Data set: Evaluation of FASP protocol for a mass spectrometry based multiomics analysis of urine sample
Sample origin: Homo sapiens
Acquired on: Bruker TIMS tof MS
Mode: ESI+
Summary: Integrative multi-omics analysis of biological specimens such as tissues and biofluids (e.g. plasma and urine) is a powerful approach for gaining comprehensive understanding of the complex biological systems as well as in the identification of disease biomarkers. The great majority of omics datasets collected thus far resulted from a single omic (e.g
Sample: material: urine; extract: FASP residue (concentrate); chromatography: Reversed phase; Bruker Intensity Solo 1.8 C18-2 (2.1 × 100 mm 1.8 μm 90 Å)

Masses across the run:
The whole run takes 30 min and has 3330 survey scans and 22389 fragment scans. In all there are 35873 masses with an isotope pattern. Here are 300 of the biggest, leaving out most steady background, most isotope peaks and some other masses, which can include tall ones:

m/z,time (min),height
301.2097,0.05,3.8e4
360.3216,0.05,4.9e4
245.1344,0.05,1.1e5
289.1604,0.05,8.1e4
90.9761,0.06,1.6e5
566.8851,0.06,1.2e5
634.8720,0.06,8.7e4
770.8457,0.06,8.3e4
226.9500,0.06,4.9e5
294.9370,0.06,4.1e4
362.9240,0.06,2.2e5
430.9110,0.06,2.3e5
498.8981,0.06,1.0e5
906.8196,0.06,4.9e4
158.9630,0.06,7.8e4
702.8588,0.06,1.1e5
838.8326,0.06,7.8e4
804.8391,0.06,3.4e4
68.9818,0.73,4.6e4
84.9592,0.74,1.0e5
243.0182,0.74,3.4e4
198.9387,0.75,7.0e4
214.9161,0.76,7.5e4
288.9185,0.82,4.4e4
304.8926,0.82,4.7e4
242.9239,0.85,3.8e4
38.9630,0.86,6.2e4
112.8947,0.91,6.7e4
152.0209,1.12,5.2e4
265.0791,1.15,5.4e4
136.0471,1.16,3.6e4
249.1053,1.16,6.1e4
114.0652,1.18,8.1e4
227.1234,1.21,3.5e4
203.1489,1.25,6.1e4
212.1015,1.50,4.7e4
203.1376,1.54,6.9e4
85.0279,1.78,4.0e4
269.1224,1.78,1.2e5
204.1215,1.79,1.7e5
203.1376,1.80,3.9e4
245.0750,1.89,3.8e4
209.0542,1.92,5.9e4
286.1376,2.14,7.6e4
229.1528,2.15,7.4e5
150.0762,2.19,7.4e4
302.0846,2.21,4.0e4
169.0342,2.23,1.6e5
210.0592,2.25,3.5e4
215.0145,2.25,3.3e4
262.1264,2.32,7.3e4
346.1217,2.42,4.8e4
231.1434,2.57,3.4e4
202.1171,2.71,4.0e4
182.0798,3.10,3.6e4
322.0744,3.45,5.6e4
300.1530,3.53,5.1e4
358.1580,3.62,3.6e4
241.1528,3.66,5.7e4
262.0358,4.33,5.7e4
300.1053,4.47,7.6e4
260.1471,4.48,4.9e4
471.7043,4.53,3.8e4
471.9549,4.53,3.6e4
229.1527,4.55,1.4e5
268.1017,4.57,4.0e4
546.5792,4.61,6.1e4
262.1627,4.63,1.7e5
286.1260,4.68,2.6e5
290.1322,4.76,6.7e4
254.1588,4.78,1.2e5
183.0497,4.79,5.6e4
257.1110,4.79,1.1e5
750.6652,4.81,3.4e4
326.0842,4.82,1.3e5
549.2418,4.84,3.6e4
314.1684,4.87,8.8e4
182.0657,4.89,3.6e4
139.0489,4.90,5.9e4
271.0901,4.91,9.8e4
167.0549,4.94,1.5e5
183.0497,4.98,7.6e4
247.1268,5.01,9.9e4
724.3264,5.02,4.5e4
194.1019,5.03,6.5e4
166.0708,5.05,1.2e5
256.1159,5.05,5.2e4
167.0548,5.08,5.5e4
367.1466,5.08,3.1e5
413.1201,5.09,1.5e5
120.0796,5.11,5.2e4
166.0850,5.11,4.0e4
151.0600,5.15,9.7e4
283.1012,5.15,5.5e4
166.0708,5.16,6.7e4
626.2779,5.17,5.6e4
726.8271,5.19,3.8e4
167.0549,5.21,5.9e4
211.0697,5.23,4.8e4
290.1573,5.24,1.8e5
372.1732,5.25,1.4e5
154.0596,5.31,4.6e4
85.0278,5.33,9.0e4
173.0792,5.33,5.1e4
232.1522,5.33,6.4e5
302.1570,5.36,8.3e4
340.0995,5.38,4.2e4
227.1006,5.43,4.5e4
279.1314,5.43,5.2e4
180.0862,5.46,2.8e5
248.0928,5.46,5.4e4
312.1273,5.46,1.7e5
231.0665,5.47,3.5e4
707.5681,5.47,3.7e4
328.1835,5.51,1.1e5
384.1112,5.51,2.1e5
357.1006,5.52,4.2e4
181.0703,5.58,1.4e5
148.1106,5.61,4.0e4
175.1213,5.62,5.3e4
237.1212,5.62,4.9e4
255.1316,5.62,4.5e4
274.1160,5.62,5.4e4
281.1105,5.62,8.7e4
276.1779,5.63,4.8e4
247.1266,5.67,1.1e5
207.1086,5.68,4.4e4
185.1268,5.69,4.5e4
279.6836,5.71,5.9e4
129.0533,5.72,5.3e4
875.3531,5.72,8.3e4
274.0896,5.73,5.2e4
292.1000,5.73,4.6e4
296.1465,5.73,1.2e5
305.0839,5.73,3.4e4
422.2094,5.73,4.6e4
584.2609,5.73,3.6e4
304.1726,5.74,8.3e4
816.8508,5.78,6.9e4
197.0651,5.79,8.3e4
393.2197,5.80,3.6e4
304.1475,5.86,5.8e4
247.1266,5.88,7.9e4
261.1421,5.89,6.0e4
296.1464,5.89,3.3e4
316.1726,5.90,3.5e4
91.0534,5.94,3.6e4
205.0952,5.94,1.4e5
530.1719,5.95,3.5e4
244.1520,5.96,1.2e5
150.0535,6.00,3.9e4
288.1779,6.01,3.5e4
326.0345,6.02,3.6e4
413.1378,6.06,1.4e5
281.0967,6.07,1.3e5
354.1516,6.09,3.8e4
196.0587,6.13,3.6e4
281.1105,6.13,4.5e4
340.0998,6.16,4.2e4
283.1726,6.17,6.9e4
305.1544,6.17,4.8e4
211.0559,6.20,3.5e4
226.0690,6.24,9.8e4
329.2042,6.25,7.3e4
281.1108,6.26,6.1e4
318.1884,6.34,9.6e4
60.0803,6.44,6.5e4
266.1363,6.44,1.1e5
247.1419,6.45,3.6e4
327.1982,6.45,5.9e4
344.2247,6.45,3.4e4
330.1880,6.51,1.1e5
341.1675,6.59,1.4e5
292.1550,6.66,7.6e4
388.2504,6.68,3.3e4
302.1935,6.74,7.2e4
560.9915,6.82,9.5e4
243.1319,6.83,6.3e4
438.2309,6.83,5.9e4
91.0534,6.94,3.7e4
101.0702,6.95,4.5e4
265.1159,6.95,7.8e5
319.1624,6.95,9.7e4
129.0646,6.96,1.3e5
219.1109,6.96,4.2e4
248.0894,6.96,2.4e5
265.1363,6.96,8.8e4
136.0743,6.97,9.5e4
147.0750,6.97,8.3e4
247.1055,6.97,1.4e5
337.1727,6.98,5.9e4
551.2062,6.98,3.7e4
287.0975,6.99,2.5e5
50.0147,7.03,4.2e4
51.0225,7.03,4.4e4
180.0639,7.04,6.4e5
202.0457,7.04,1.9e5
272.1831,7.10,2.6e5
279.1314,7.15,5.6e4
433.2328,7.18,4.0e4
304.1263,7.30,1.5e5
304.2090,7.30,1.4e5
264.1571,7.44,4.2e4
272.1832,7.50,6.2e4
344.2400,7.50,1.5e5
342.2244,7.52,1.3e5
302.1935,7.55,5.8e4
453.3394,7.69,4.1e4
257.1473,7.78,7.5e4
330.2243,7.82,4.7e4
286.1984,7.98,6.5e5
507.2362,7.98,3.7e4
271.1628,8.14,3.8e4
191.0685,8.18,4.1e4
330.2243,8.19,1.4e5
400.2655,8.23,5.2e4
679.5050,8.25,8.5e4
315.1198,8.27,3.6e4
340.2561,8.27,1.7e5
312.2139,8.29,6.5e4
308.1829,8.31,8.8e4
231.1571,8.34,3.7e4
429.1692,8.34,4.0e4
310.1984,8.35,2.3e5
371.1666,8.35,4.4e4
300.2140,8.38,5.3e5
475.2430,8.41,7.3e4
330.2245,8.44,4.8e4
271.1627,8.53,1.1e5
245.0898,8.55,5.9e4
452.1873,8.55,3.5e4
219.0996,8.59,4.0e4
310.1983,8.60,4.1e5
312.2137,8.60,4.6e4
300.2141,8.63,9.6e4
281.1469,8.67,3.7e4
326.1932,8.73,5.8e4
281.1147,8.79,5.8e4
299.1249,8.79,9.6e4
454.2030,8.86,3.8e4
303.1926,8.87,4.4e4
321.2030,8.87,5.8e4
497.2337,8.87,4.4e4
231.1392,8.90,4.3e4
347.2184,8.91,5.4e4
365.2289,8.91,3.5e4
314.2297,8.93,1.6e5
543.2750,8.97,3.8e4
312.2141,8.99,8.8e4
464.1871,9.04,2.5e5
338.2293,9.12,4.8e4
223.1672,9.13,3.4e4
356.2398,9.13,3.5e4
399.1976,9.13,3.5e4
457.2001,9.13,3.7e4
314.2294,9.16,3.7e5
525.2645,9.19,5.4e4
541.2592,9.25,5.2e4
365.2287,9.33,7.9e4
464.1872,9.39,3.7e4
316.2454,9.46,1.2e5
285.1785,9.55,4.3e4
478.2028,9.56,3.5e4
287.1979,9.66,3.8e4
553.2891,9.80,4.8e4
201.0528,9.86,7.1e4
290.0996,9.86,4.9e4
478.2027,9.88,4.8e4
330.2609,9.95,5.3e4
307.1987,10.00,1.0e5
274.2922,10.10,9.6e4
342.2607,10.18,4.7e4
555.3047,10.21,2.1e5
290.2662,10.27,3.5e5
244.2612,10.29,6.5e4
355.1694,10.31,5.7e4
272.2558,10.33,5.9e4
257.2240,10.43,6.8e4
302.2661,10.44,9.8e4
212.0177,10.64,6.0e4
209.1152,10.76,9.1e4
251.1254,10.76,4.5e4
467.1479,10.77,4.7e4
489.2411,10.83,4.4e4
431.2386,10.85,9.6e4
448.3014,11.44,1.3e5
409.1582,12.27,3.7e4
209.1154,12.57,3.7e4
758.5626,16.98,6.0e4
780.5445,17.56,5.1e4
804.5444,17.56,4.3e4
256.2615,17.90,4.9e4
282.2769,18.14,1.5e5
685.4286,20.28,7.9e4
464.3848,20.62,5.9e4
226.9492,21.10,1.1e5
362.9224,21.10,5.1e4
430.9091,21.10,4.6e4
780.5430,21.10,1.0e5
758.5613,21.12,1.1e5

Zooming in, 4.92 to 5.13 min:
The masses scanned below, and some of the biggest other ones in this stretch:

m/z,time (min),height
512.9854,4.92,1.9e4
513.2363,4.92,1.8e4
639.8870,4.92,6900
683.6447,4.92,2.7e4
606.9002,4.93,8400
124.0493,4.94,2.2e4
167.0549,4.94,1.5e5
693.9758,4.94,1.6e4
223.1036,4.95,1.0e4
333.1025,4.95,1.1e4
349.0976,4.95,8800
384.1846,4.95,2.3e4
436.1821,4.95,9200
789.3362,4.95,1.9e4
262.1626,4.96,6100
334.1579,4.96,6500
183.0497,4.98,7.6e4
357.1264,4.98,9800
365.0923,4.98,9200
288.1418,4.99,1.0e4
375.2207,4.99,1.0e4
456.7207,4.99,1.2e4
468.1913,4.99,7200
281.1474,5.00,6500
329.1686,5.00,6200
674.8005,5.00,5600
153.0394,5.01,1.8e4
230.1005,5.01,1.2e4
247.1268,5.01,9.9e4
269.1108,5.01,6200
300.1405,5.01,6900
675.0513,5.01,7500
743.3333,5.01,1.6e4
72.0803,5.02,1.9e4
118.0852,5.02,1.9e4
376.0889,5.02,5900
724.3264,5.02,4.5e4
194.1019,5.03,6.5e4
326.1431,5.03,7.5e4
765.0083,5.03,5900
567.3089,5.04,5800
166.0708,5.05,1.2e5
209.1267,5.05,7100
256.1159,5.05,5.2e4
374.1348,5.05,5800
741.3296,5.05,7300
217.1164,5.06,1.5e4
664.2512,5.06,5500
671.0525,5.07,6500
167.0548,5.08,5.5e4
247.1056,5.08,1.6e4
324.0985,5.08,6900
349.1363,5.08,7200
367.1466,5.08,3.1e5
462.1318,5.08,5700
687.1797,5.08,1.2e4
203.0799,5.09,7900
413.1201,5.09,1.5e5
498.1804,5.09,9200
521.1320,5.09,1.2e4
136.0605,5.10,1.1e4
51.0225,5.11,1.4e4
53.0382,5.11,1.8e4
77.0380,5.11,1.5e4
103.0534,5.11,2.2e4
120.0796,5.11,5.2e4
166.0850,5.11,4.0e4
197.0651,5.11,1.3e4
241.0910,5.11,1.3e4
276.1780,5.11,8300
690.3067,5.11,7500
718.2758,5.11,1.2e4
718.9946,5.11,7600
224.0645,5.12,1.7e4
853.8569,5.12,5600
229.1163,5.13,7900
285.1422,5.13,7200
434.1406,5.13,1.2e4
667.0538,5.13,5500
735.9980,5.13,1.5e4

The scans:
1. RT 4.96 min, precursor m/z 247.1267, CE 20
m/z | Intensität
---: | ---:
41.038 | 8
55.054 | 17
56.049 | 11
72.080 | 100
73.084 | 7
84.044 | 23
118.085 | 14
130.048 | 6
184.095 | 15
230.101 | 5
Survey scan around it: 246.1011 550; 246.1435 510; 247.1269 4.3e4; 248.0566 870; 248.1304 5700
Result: [M+H]+ of C10H18N2O5; best candidate, uncertain: gamma-glutamylvaline, CC(C)C(NC(=O)CCC(N)C(=O)O)C(=O)O. Estimated probability 0.70.
Structure candidates for C10H18N2O5 [M+H]+, most likely first: gamma-glutamylvaline, CC(C)C(NC(=O)CCC(N)C(=O)O)C(=O)O: 0.70 | other: 0.30
Fragment ions: 230.101 C10H16NO5+ loss of NH3 | 184.095 C9H14NO3+ loss of CH5NO2 | 130.048 C5H8NO3+ | 118.085 C5H12NO2+ | 84.044 C4H6NO+ | 72.080 C4H10N+ | 56.049 C3H6N+ | 55.054 C4H7+ | 41.038 C3H5+

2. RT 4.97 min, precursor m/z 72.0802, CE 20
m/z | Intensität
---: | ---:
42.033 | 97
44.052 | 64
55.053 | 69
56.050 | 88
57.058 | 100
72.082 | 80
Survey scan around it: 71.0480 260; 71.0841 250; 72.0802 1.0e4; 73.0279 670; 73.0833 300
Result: Comes out with scan 1, which has this ion among its fragments, so it may be a piece formed before the scan. Without that clue: C4H10N+; most likely C4H9N as [M+H]+. No structure assigned. This scan alone may not settle the call. Estimated probability 0.85.
Structure candidates, most likely first: Pyrrolidine, C1CCNC1 as [M+H]+: 0.38 | 1-amino-2-methylpropan-2-ol, CC(C)(O)CN as [M+H-H2O]+: 0.05 | other: 0.57
Fragment ions: 55.053 C4H7+ loss of NH3 | 42.033 C2H4N+ loss of C2H6

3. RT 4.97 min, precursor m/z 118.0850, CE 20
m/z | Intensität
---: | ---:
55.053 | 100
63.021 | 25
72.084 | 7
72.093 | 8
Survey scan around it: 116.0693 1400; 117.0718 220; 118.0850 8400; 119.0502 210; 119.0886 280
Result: Elutes with scan 1, which has this ion among its fragments, so it may be a piece formed before the scan. Without that clue: Ion formula C5H12NO2+; adduct and structure open. May be an in-source fragment. Estimated probability 1.00.
Fragment ions: 55.053 C4H7+ loss of CH5NO2

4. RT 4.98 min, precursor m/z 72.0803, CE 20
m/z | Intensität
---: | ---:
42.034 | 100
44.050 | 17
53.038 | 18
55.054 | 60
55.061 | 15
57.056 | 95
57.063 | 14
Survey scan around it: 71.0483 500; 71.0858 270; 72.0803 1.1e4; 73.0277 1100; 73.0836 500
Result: Elutes with scan 1, whose fragments include this mass, so it may be a piece formed before the scan. Without that clue: Ion formula C4H10N+; adduct and structure open. May be an in-source fragment. Estimated probability 0.97.
Fragment ions: 55.054 C4H7+ loss of NH3 | 44.050 C2H6N+ loss of C2H4 | 42.034 C2H4N+ loss of C2H6

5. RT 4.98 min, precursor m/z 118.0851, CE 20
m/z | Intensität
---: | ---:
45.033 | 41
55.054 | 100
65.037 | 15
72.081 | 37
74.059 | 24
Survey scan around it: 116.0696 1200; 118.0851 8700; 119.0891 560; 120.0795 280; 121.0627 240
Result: Appears at about the same time as scan 1, which has this ion among its fragments, so it may be a piece broken off in the ion source. From this scan alone: Ion formula C5H12NO2+; adduct and structure open. May be an in-source fragment. Estimated probability 1.00.
Fragment ions: 74.059 C3H8NO+ loss of C2H4O | 65.037 C5H5+ loss of 2 H2O + NH3 | 55.054 C4H7+ loss of CH5NO2 | 45.033 C2H5O+ loss of C3H7NO

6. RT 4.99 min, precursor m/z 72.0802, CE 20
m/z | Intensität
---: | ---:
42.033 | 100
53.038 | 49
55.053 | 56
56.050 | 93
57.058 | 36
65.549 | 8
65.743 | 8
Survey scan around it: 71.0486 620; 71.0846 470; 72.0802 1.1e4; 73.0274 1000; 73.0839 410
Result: Appears at about the same time as scan 1, whose fragments include this mass, so it may be a piece formed before the scan. Going by this scan only: Ion formula C4H10N+; adduct and structure open. May be an in-source fragment. Estimated probability 0.97.
Fragment ions: 56.050 C3H6N+ loss of CH4 | 55.053 C4H7+ loss of NH3 | 42.033 C2H4N+ loss of C2H6

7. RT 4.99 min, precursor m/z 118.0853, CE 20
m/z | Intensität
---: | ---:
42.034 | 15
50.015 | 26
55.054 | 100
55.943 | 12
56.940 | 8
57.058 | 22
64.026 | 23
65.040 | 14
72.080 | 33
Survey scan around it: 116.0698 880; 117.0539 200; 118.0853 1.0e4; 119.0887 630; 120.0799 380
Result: Elutes with scan 1, whose fragments include this mass, so it may be a piece formed before the scan. Without that clue: Ion formula C5H12NO2+; adduct and structure open. May be an in-source fragment. Estimated probability 1.00.
Fragment ions: 72.080 C4H10N+ loss of CH2O2 | 55.054 C4H7+ loss of CH5NO2 | 50.015 C4H2+• | 42.034 C2H4N+ loss of C3H8O2

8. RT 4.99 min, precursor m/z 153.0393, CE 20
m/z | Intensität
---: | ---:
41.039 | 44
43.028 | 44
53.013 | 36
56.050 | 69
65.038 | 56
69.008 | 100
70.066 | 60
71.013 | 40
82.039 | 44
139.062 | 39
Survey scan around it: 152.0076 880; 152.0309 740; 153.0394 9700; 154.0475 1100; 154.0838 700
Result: Ion formula C5H5N4O2+; adduct and structure open. Estimated probability 0.93.
Fragment ions: 82.039 C3H4N3+ loss of C2HNO2 | 71.013 C3H3O2+ loss of C2H2N4 | 69.008 C2HN2O+ loss of C3H4N2O | 53.013 C2HN2+ | 41.039 C3H5+

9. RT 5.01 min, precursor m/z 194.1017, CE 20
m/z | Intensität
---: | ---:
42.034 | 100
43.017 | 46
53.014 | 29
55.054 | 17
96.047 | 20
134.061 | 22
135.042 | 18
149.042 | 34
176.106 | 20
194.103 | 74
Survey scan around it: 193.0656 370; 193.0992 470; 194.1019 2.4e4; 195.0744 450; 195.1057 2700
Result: Best ion formula, uncertain: C8H12N5O+. Estimated probability 0.55.
Structure candidates for C8H11N5O [M+H]+, most likely first: CN(C)c1nc(O)c2c(ncn2C)n1: 0.13 | 2-(dimethylamino)-9-methyl-1H-purin-6-one, CN(C)c1nc2c(ncn2C)c(=O)[nH]1: 0.04 | other: 0.83
Fragment ions: 194.103 C8H12N5O+ (precursor) | 135.042 C6H5N3O+• | 55.054 C4H7+ | 53.014 C2HN2+ | 43.017 C2H3O+ | 42.034 C2H4N+

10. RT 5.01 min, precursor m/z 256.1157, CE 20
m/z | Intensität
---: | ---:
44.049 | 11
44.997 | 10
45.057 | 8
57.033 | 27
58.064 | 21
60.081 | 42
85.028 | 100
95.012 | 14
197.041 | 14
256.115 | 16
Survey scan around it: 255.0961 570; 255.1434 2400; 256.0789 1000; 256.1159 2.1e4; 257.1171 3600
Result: C12H18NO5+; most likely C12H17NO5 as [M+H]+. No structure assigned. Estimated probability 0.70.
Structure candidates for C12H17NO5 [M+H]+, most likely first: 2-furoylcarnitine, C[N+](C)(C)CC(CC(=O)[O-])OC(=O)c1ccco1: 0.52 | other: 0.48
Fragment ions: 256.115 C12H18NO5+ (precursor) | 95.012 C5H3O2+ | 85.028 C4H5O2+ | 60.081 C3H10N+ | 58.064 C3H8N+ | 57.033 C3H5O+ | 44.997 CHO2+ | 44.049 C2H6N+

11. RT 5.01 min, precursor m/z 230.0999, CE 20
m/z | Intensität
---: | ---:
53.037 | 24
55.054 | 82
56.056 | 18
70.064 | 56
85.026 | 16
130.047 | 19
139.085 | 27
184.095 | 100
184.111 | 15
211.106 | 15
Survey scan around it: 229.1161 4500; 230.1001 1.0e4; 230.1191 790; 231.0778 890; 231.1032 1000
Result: Elutes with scan 1, and together they fit one molecule, C10H18N2O5, as [M+H]+ there and [M+H-NH3]+ here. The ion is then C10H16NO5+.
Fragment ions: 184.095 C9H14NO3+ loss of CH2O2 | 70.064 C4H8N+ | 55.054 C4H7+

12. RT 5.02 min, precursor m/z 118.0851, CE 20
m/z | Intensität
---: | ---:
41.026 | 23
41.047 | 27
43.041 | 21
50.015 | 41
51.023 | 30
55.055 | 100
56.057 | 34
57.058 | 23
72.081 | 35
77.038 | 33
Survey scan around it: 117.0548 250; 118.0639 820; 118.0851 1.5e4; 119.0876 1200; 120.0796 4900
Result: Elutes with scan 1, whose fragments include this mass, so it may be a piece broken off in the ion source. From this scan alone: Ion formula C5H12NO2+; adduct and structure open. May be an in-source fragment. Estimated probability 0.98.
Fragment ions: 72.081 C4H10N+ loss of CH2O2 | 55.055 C4H7+ loss of CH5NO2 | 51.023 C4H3+ | 50.015 C4H2+•

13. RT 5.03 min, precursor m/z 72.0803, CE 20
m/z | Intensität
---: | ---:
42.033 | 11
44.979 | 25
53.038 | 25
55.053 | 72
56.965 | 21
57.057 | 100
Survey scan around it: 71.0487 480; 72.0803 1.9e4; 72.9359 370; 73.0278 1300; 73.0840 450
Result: Comes out with scan 1, which has this ion among its fragments, so it may be a piece broken off in the ion source. Going by this scan only: Ion formula C4H10N+; adduct and structure open. Estimated probability 0.91.
Structure candidates for C4H9N [M+H]+, most likely first: Pyrrolidine, C1CCNC1: 0.19 | butan-2-imine, CCC(C)=N: 0.04 | 2,3-dimethylaziridine, CC1NC1C: 0.04 | butan-1-imine, CCCC=N: 0.03 | 2-methylpropan-1-imine, CC(C)C=N: 0.03 | other: 0.67
Fragment ions: 55.053 C4H7+ loss of NH3 | 42.033 C2H4N+ loss of C2H6

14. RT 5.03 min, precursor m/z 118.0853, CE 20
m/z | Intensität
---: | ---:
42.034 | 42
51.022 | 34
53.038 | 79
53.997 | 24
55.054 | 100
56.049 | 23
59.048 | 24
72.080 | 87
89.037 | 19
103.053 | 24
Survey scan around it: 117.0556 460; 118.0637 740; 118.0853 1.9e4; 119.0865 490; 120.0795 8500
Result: Comes out with scan 1, which has this ion among its fragments, so it may be a piece formed before the scan. From this scan alone: Ion formula C5H12NO2+; adduct and structure open. May be an in-source fragment. Estimated probability 0.99.
Fragment ions: 72.080 C4H10N+ loss of CH2O2 | 59.048 C3H7O+ loss of C2H5NO | 56.049 C3H6N+ loss of C2H6O2 | 55.054 C4H7+ loss of CH5NO2 | 53.038 C4H5+ | 42.034 C2H4N+ loss of C3H8O2

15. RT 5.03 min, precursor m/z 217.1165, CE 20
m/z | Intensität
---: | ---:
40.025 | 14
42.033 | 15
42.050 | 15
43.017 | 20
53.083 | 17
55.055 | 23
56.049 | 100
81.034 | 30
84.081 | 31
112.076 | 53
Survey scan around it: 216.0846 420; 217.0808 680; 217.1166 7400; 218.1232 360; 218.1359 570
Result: Best ion formula, uncertain: C9H17N2O4+. Estimated probability 0.83.
Fragment ions: 112.076 C6H10NO+ | 84.081 C5H10N+ | 81.034 C5H5O+ | 56.049 C3H6N+ | 43.017 C2H3O+ | 42.033 C2H4N+

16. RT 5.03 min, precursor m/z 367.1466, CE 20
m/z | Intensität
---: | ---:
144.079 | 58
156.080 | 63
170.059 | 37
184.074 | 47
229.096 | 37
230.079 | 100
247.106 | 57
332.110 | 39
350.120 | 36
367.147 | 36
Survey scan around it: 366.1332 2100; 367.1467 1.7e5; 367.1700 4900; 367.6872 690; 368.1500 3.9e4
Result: Neutral losses: NH3 to 350.120, H2O + NH3 to 332.110. Tentative formulas, best first: C17H23N2O7+, score 0.93. The first would be C17H22N2O7 as [M+H]+. Under C17H23N2O7+: peaks explained: 350.120 C17H20NO7+, 332.110 C17H18NO6+, 247.106 C13H15N2O3+, 230.079 C13H12NO3+, 229.096 C13H13N2O2+, 170.059 C11H8NO+, 156.080 C11H10N+, 144.079 C10H10N+.

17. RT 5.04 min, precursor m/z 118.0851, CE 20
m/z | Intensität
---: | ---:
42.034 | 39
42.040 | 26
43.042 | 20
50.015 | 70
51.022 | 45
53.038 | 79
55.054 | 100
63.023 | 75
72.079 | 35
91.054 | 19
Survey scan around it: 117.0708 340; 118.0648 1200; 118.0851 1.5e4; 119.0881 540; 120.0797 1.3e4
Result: Comes out with scan 1, which has this ion among its fragments, so it may be a piece formed before the scan. From this scan alone: Ion formula C5H12NO2+; adduct and structure open. Estimated probability 1.00.
Fragment ions: 55.054 C4H7+ loss of CH5NO2 | 53.038 C4H5+ | 51.022 C4H3+ | 50.015 C4H2+• | 42.034 C2H4N+ loss of C3H8O2

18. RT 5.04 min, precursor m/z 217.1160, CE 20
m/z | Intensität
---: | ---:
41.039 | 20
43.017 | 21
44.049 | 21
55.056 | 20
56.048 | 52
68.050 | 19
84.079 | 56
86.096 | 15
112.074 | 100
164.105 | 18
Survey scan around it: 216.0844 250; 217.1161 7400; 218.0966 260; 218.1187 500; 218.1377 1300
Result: Ion formula C9H17N2O4+; adduct and structure open. This scan alone may not settle the call. Estimated probability 0.93.
Fragment ions: 86.096 C5H12N+ | 84.079 C5H10N+ | 68.050 C4H6N+ | 56.048 C3H6N+ | 44.049 C2H6N+ | 43.017 C2H3O+ | 41.039 C3H5+

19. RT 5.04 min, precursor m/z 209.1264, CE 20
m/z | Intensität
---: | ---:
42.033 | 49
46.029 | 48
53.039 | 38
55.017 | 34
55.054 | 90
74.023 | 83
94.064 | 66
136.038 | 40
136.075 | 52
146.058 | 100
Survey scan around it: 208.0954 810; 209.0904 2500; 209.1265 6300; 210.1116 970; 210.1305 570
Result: Best ion formula, uncertain: C11H17N2O2+. This scan alone may not settle the call. Estimated probability 0.76.
Fragment ions: 146.058 C9H8NO+ | 136.075 C8H10NO+ loss of C3H7NO | 136.038 C7H6NO2+ loss of C4H11N | 94.064 C6H8N+ | 74.023 C2H4NO2+ | 55.054 C4H7+ | 55.017 C3H3O+ | 46.029 CH4NO+ | 42.033 C2H4N+

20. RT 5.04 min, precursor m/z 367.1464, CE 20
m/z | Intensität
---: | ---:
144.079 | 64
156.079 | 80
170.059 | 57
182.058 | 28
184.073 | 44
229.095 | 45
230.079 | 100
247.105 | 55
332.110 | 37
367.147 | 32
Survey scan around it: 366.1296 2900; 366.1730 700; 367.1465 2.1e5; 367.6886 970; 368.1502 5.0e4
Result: Neutral losses: H2O + NH3 to 332.110. Tentative formulas, best first: C17H23N2O7+, score 0.94. The first would be C17H22N2O7 as [M+H]+. Under C17H23N2O7+: assigned ions: 332.110 C17H18NO6+, 247.105 C13H15N2O3+, 230.079 C13H12NO3+, 229.095 C13H13N2O2+, 182.058 C12H8NO+, 170.059 C11H8NO+, 156.079 C11H10N+, 144.079 C10H10N+.

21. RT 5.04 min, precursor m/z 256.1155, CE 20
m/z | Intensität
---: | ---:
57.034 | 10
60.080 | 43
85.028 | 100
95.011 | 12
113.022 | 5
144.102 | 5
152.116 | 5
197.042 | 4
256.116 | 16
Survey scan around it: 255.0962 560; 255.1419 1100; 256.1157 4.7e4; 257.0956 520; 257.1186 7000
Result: [M+H]+ of C12H17NO5; best candidate, uncertain: 2-furoylcarnitine, C[N+](C)(C)CC(CC(=O)[O-])OC(=O)c1ccco1. Estimated probability 0.61.
Structure candidates for C12H17NO5 [M+H]+, most likely first: 2-furoylcarnitine, C[N+](C)(C)CC(CC(=O)[O-])OC(=O)c1ccco1: 0.61 | other: 0.39
Fragment ions: 256.116 C12H18NO5+ (precursor) | 197.042 C9H9O5+ loss of C3H9N | 144.102 C7H14NO2+ | 113.022 C5H5O3+ | 95.011 C5H3O2+ | 85.028 C4H5O2+ | 60.080 C3H10N+ | 57.034 C3H5O+

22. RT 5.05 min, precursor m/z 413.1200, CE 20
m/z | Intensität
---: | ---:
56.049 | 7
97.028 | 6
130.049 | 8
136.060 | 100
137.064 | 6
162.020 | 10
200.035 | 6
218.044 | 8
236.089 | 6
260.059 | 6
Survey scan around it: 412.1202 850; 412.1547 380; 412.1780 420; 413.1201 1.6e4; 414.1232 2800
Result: C15H21N6O6S+; most likely C15H20N6O6S as [M+H]+. No structure assigned. Estimated probability 0.94.
Structure candidates for C15H20N6O6S [M+H]+, most likely first: CC(=O)NC(CSCC1OC(n2cnc3c(N)ncnc32)C(O)C1O)C(=O)O (in silico): 0.22 | other: 0.78
Fragment ions: 260.059 C11H10N5OS+ | 162.020 C5H8NO3S+ | 130.049 C5H8NO3+ | 97.028 C5H5O2+ | 56.049 C3H6N+

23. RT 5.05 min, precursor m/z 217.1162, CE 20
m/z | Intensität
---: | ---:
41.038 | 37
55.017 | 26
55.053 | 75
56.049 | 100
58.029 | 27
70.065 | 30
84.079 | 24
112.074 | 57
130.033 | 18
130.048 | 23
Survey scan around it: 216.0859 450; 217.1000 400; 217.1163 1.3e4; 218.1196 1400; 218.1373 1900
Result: Ion formula C9H17N2O4+; adduct and structure open. Estimated probability 0.95.
Fragment ions: 112.074 C6H10NO+ | 84.079 C5H10N+ | 70.065 C4H8N+ | 58.029 C2H4NO+ | 56.049 C3H6N+ | 55.053 C4H7+ | 55.017 C3H3O+ | 41.038 C3H5+

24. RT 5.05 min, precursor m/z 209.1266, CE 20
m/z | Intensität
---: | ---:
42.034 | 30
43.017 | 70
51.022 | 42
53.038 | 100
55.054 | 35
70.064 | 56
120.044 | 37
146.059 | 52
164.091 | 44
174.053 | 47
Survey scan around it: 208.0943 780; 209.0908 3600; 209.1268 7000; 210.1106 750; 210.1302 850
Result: Best ion formula, uncertain: C11H17N2O2+. Estimated probability 0.78.
Fragment ions: 146.059 C9H8NO+ | 120.044 C7H6NO+ loss of C4H11NO | 70.064 C4H8N+ | 55.054 C4H7+ | 53.038 C4H5+ | 51.022 C4H3+ | 43.017 C2H3O+ | 42.034 C2H4N+

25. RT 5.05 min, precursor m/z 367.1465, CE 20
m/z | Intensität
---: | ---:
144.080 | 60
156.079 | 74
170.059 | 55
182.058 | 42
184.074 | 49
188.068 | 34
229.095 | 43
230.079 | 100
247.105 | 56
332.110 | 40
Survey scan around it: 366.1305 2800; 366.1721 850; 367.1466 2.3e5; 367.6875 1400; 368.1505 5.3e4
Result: Neutral losses: H2O + NH3 to 332.110. Tentative formulas, best first: C17H23N2O7+, score 0.95. The first would be C17H22N2O7 as [M+H]+. Under C17H23N2O7+: assigned ions: 332.110 C17H18NO6+, 247.105 C13H15N2O3+, 230.079 C13H12NO3+, 229.095 C13H13N2O2+, 182.058 C12H8NO+, 170.059 C11H8NO+, 156.079 C11H10N+, 144.080 C10H10N+.

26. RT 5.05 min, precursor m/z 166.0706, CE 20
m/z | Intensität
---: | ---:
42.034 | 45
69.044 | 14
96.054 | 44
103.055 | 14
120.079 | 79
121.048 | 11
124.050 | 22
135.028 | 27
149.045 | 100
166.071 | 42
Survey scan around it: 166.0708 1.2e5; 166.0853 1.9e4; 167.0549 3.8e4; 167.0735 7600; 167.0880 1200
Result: C6H8N5O+; most likely C6H7N5O as [M+H]+. No structure assigned. Estimated probability 0.84.
Fragment ions: 166.071 C6H8N5O+ (precursor) | 149.045 C6H5N4O+ loss of NH3 | 124.050 C5H6N3O+ loss of CH2N2 | 96.054 C4H6N3+ loss of C2H2N2O | 69.044 C3H5N2+ loss of C3H3N3O | 42.034 C2H4N+

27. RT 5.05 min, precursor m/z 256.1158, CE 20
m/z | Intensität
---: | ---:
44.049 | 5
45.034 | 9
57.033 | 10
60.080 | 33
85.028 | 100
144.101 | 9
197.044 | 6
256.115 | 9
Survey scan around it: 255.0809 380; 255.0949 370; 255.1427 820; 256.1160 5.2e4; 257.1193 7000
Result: [M+H]+ of C12H17NO5; best candidate, uncertain: 2-furoylcarnitine, C[N+](C)(C)CC(CC(=O)[O-])OC(=O)c1ccco1. Estimated probability 0.50.
Structure candidates for C12H17NO5 [M+H]+, most likely first: 2-furoylcarnitine, C[N+](C)(C)CC(CC(=O)[O-])OC(=O)c1ccco1: 0.50 | other: 0.50
Fragment ions: 256.115 C12H18NO5+ (precursor) | 197.044 C9H9O5+ loss of C3H9N | 144.101 C7H14NO2+ | 85.028 C4H5O2+ | 60.080 C3H10N+ | 57.033 C3H5O+ | 45.034 C2H5O+ | 44.049 C2H6N+

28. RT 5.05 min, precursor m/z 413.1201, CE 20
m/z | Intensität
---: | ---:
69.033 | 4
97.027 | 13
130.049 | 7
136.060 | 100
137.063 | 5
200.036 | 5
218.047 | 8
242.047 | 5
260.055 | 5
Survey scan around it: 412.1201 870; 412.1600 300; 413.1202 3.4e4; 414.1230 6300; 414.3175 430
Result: C15H21N6O6S+; most likely C15H20N6O6S as [M+H]+. No structure assigned. Estimated probability 0.94.
Structure candidates for C15H20N6O6S [M+H]+, most likely first: CC(=O)NC(CSCC1OC(n2cnc3c(N)ncnc32)C(O)C1O)C(=O)O (in silico): 0.22 | other: 0.78
Fragment ions: 242.047 C10H12NO4S+ | 200.036 C8H10NO3S+ | 130.049 C5H8NO3+ | 97.027 C3H3N3O+• | 69.033 C4H5O+

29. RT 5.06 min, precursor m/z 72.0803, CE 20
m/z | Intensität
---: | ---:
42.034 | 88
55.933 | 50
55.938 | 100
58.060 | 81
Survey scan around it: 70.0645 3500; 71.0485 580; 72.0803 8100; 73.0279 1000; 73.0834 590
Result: Appears at about the same time as scan 1, which has this ion among its fragments, so it may be a piece broken off in the ion source. Without that clue: Ion formula C4H10N+; adduct and structure open. This scan alone may not settle the call. Much of the strong signal is not assigned to this ion.

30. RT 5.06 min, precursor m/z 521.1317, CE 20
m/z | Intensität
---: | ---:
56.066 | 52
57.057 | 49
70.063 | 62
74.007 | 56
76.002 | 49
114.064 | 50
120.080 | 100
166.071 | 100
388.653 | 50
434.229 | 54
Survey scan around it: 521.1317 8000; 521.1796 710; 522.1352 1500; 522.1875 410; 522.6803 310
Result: Low-mass fragments fit 166.071 C6H8N5O+, 120.080 C8H10N+. Commonly read as 120.080 (phenylalanine immonium), though other structures fit.

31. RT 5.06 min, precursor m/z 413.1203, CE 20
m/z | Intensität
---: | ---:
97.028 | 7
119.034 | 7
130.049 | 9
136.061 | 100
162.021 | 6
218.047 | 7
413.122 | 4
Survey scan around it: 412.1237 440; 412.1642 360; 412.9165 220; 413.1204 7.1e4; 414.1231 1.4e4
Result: C15H21N6O6S+; most likely C15H20N6O6S as [M+H]+. No structure assigned. Estimated probability 0.96.
Structure candidates for C15H20N6O6S [M+H]+, most likely first: CC(=O)NC(CSCC1OC(n2cnc3c(N)ncnc32)C(O)C1O)C(=O)O (in silico): 0.22 | other: 0.78
Fragment ions: 413.122 C15H21N6O6S+ (precursor) | 162.021 C5H8NO3S+ | 136.061 C5H6N5+ | 130.049 C5H8NO3+ | 119.034 C5H3N4+ | 97.028 C5H5O2+

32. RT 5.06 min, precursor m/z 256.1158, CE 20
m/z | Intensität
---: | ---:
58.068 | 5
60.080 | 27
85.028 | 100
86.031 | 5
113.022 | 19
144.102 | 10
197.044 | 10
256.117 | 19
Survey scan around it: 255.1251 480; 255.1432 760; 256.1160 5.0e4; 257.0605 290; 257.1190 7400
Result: [M+H]+ of C12H17NO5; best candidate, uncertain: 2-furoylcarnitine, C[N+](C)(C)CC(CC(=O)[O-])OC(=O)c1ccco1. Estimated probability 0.62.
Structure candidates for C12H17NO5 [M+H]+, most likely first: 2-furoylcarnitine, C[N+](C)(C)CC(CC(=O)[O-])OC(=O)c1ccco1: 0.62 | other: 0.38
Fragment ions: 256.117 C12H18NO5+ (precursor) | 197.044 C9H9O5+ loss of C3H9N | 113.022 C5H5O3+ | 85.028 C4H5O2+ | 60.080 C3H10N+

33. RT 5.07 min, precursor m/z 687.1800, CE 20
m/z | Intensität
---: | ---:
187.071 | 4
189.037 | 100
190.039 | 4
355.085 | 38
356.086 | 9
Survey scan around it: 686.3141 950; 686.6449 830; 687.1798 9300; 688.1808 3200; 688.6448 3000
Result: Tentative formulas, best first: C39H28N4NaO7+, score 0.15.

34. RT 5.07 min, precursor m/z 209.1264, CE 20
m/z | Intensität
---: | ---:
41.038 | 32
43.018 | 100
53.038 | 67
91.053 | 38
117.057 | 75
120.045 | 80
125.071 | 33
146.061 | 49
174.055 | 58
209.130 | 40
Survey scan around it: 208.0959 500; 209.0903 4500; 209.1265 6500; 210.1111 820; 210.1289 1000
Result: Ion formula C11H17N2O2+; adduct and structure open.

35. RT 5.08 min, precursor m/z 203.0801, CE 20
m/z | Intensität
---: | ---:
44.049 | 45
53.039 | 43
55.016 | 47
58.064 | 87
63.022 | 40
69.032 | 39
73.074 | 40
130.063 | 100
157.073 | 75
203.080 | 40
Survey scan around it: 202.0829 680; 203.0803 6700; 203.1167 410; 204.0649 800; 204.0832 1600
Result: Low-mass fragments fit 63.022 C5H3+, 44.049 C2H6N+.

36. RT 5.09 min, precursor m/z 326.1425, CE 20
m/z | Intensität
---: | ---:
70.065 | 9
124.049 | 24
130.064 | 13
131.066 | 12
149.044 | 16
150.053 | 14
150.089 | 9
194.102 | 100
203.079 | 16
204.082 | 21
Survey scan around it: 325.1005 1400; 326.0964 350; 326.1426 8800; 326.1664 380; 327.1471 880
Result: Best ion formula, uncertain: C13H20N5O5+. Estimated probability 0.57. Likely class: Purine nucleosides.
Fragment ions: 203.079 C11H11N2O2+ | 150.053 C8H8NO2+ | 130.064 C9H8N+ | 124.049 C5H6N3O+ | 70.065 C4H8N+

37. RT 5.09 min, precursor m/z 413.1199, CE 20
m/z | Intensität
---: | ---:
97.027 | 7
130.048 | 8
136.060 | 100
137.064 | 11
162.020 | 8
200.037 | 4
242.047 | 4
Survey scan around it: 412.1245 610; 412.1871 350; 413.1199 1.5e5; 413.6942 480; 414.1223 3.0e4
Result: C15H21N6O6S+; most likely C15H20N6O6S as [M+H]+. No structure assigned. Estimated probability 0.98.
Structure candidates for C15H20N6O6S [M+H]+, most likely first: CC(=O)NC(CSCC1OC(n2cnc3c(N)ncnc32)C(O)C1O)C(=O)O (in silico): 0.22 | other: 0.78
Fragment ions: 242.047 C10H12NO4S+ | 200.037 C8H10NO3S+ | 162.020 C5H8NO3S+ | 136.060 C5H6N5+ | 130.048 C5H8NO3+ | 97.027 C5H5O2+

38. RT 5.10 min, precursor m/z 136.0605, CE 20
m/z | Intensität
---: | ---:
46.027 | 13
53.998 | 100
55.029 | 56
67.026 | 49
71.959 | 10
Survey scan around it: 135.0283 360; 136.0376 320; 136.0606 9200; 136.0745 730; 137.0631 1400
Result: Appears at about the same time as scan 22, which has this ion among its fragments, so it may be a piece broken off in the ion source. Going by this scan only: Best ion formula, uncertain: C5H6N5+. Much of the strong signal is not assigned to this ion.

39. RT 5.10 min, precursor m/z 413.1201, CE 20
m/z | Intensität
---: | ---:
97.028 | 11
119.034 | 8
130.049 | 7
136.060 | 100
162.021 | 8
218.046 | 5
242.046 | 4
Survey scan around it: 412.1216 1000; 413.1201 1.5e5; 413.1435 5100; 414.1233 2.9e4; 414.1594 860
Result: C15H21N6O6S+; most likely C15H20N6O6S as [M+H]+. No structure assigned. Estimated probability 0.98. Likely class: 5'-deoxyribonucleosides.
Structure candidates for C15H20N6O6S [M+H]+, most likely first: CC(=O)NC(CSCC1OC(n2cnc3c(N)ncnc32)C(O)C1O)C(=O)O (in silico): 0.22 | other: 0.78
Fragment ions: 242.046 C10H12NO4S+ | 218.046 C8H12NO4S+ | 162.021 C5H8NO3S+ | 130.049 C5H8NO3+ | 97.028 C5H5O2+

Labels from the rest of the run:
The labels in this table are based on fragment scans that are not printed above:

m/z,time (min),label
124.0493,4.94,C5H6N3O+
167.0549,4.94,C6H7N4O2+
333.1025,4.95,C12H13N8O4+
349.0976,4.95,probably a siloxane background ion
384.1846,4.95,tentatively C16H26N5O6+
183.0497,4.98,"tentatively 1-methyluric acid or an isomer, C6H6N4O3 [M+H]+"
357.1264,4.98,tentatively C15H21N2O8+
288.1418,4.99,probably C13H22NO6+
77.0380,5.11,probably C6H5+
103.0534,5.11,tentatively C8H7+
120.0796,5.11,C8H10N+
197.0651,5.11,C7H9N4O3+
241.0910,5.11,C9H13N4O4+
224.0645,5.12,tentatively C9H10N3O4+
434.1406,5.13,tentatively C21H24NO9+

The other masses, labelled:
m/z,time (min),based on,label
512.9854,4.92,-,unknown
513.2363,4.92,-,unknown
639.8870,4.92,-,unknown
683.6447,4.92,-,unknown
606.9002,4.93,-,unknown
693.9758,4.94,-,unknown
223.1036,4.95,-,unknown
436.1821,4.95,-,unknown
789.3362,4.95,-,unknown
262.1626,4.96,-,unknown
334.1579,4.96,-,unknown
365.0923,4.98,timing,probably [2M+H]+ of the molecule that gives 183.0497 (tentatively 1-methyluric acid or an isomer)
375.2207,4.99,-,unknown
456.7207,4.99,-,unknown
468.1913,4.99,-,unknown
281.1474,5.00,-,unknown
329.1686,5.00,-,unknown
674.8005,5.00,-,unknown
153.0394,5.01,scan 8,C5H5N4O2+
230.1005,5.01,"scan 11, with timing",probably [M+H-NH3]+ of the molecule that gives 247.1268 (tentatively gamma-glutamylvaline)
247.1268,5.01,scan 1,"tentatively gamma-glutamylvaline, C10H18N2O5 [M+H]+"
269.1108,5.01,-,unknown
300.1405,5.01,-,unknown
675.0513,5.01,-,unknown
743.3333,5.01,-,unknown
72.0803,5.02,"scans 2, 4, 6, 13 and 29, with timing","C4H10N+, probably an in-source fragment of the molecule that gives 247.1268 (tentatively gamma-glutamylvaline)"
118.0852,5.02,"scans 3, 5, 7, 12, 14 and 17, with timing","C5H12NO2+, probably an in-source fragment of the molecule that gives 247.1268 (tentatively gamma-glutamylvaline)"
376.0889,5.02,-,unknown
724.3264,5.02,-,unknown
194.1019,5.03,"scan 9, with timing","C8H12N5O+, probably an in-source fragment of the molecule that gives 326.1431 (tentatively C13H20N5O5+)"
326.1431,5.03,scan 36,tentatively C13H20N5O5+
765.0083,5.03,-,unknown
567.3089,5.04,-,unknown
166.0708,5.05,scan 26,probably C6H7N5O [M+H]+
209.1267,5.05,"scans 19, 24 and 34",tentatively C11H17N2O2+
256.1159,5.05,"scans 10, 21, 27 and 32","tentatively 2-furoylcarnitine, C12H17NO5 [M+H]+"
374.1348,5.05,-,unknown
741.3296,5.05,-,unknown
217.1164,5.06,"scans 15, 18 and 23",tentatively C9H17N2O4+
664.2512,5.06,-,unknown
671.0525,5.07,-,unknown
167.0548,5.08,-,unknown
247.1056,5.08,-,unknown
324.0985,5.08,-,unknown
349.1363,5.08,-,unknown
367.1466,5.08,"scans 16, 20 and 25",unknown
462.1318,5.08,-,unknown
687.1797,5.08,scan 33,unknown
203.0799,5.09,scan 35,unknown
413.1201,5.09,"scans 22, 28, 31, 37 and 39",probably C15H20N6O6S [M+H]+
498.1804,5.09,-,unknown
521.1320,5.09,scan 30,unknown
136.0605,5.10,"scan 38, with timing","C5H6N5+, probably an in-source fragment of the molecule that gives 413.1201 (C15H20N6O6S)"
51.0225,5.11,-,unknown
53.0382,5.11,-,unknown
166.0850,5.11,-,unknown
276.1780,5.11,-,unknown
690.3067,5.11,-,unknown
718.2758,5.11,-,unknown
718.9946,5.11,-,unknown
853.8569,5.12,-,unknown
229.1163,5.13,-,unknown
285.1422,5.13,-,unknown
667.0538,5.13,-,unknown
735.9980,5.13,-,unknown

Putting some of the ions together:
- At 4.98 min, 2 masses probably come from one molecule, tentatively 1-methyluric acid or an isomer (C6H6N4O3): 183.0497 [M+H]+ and 365.0923 [2M+H]+.
- At 5.01 min, 4 masses probably come from one molecule, tentatively gamma-glutamylvaline (C10H18N2O5): 247.1268 [M+H]+, 230.1005 [M+H-NH3]+, 72.0803 fragment and 118.0852 fragment.
- At 5.09 min, 2 masses probably come from one molecule, C15H20N6O6S: 413.1201 [M+H]+ and 136.0605 fragment.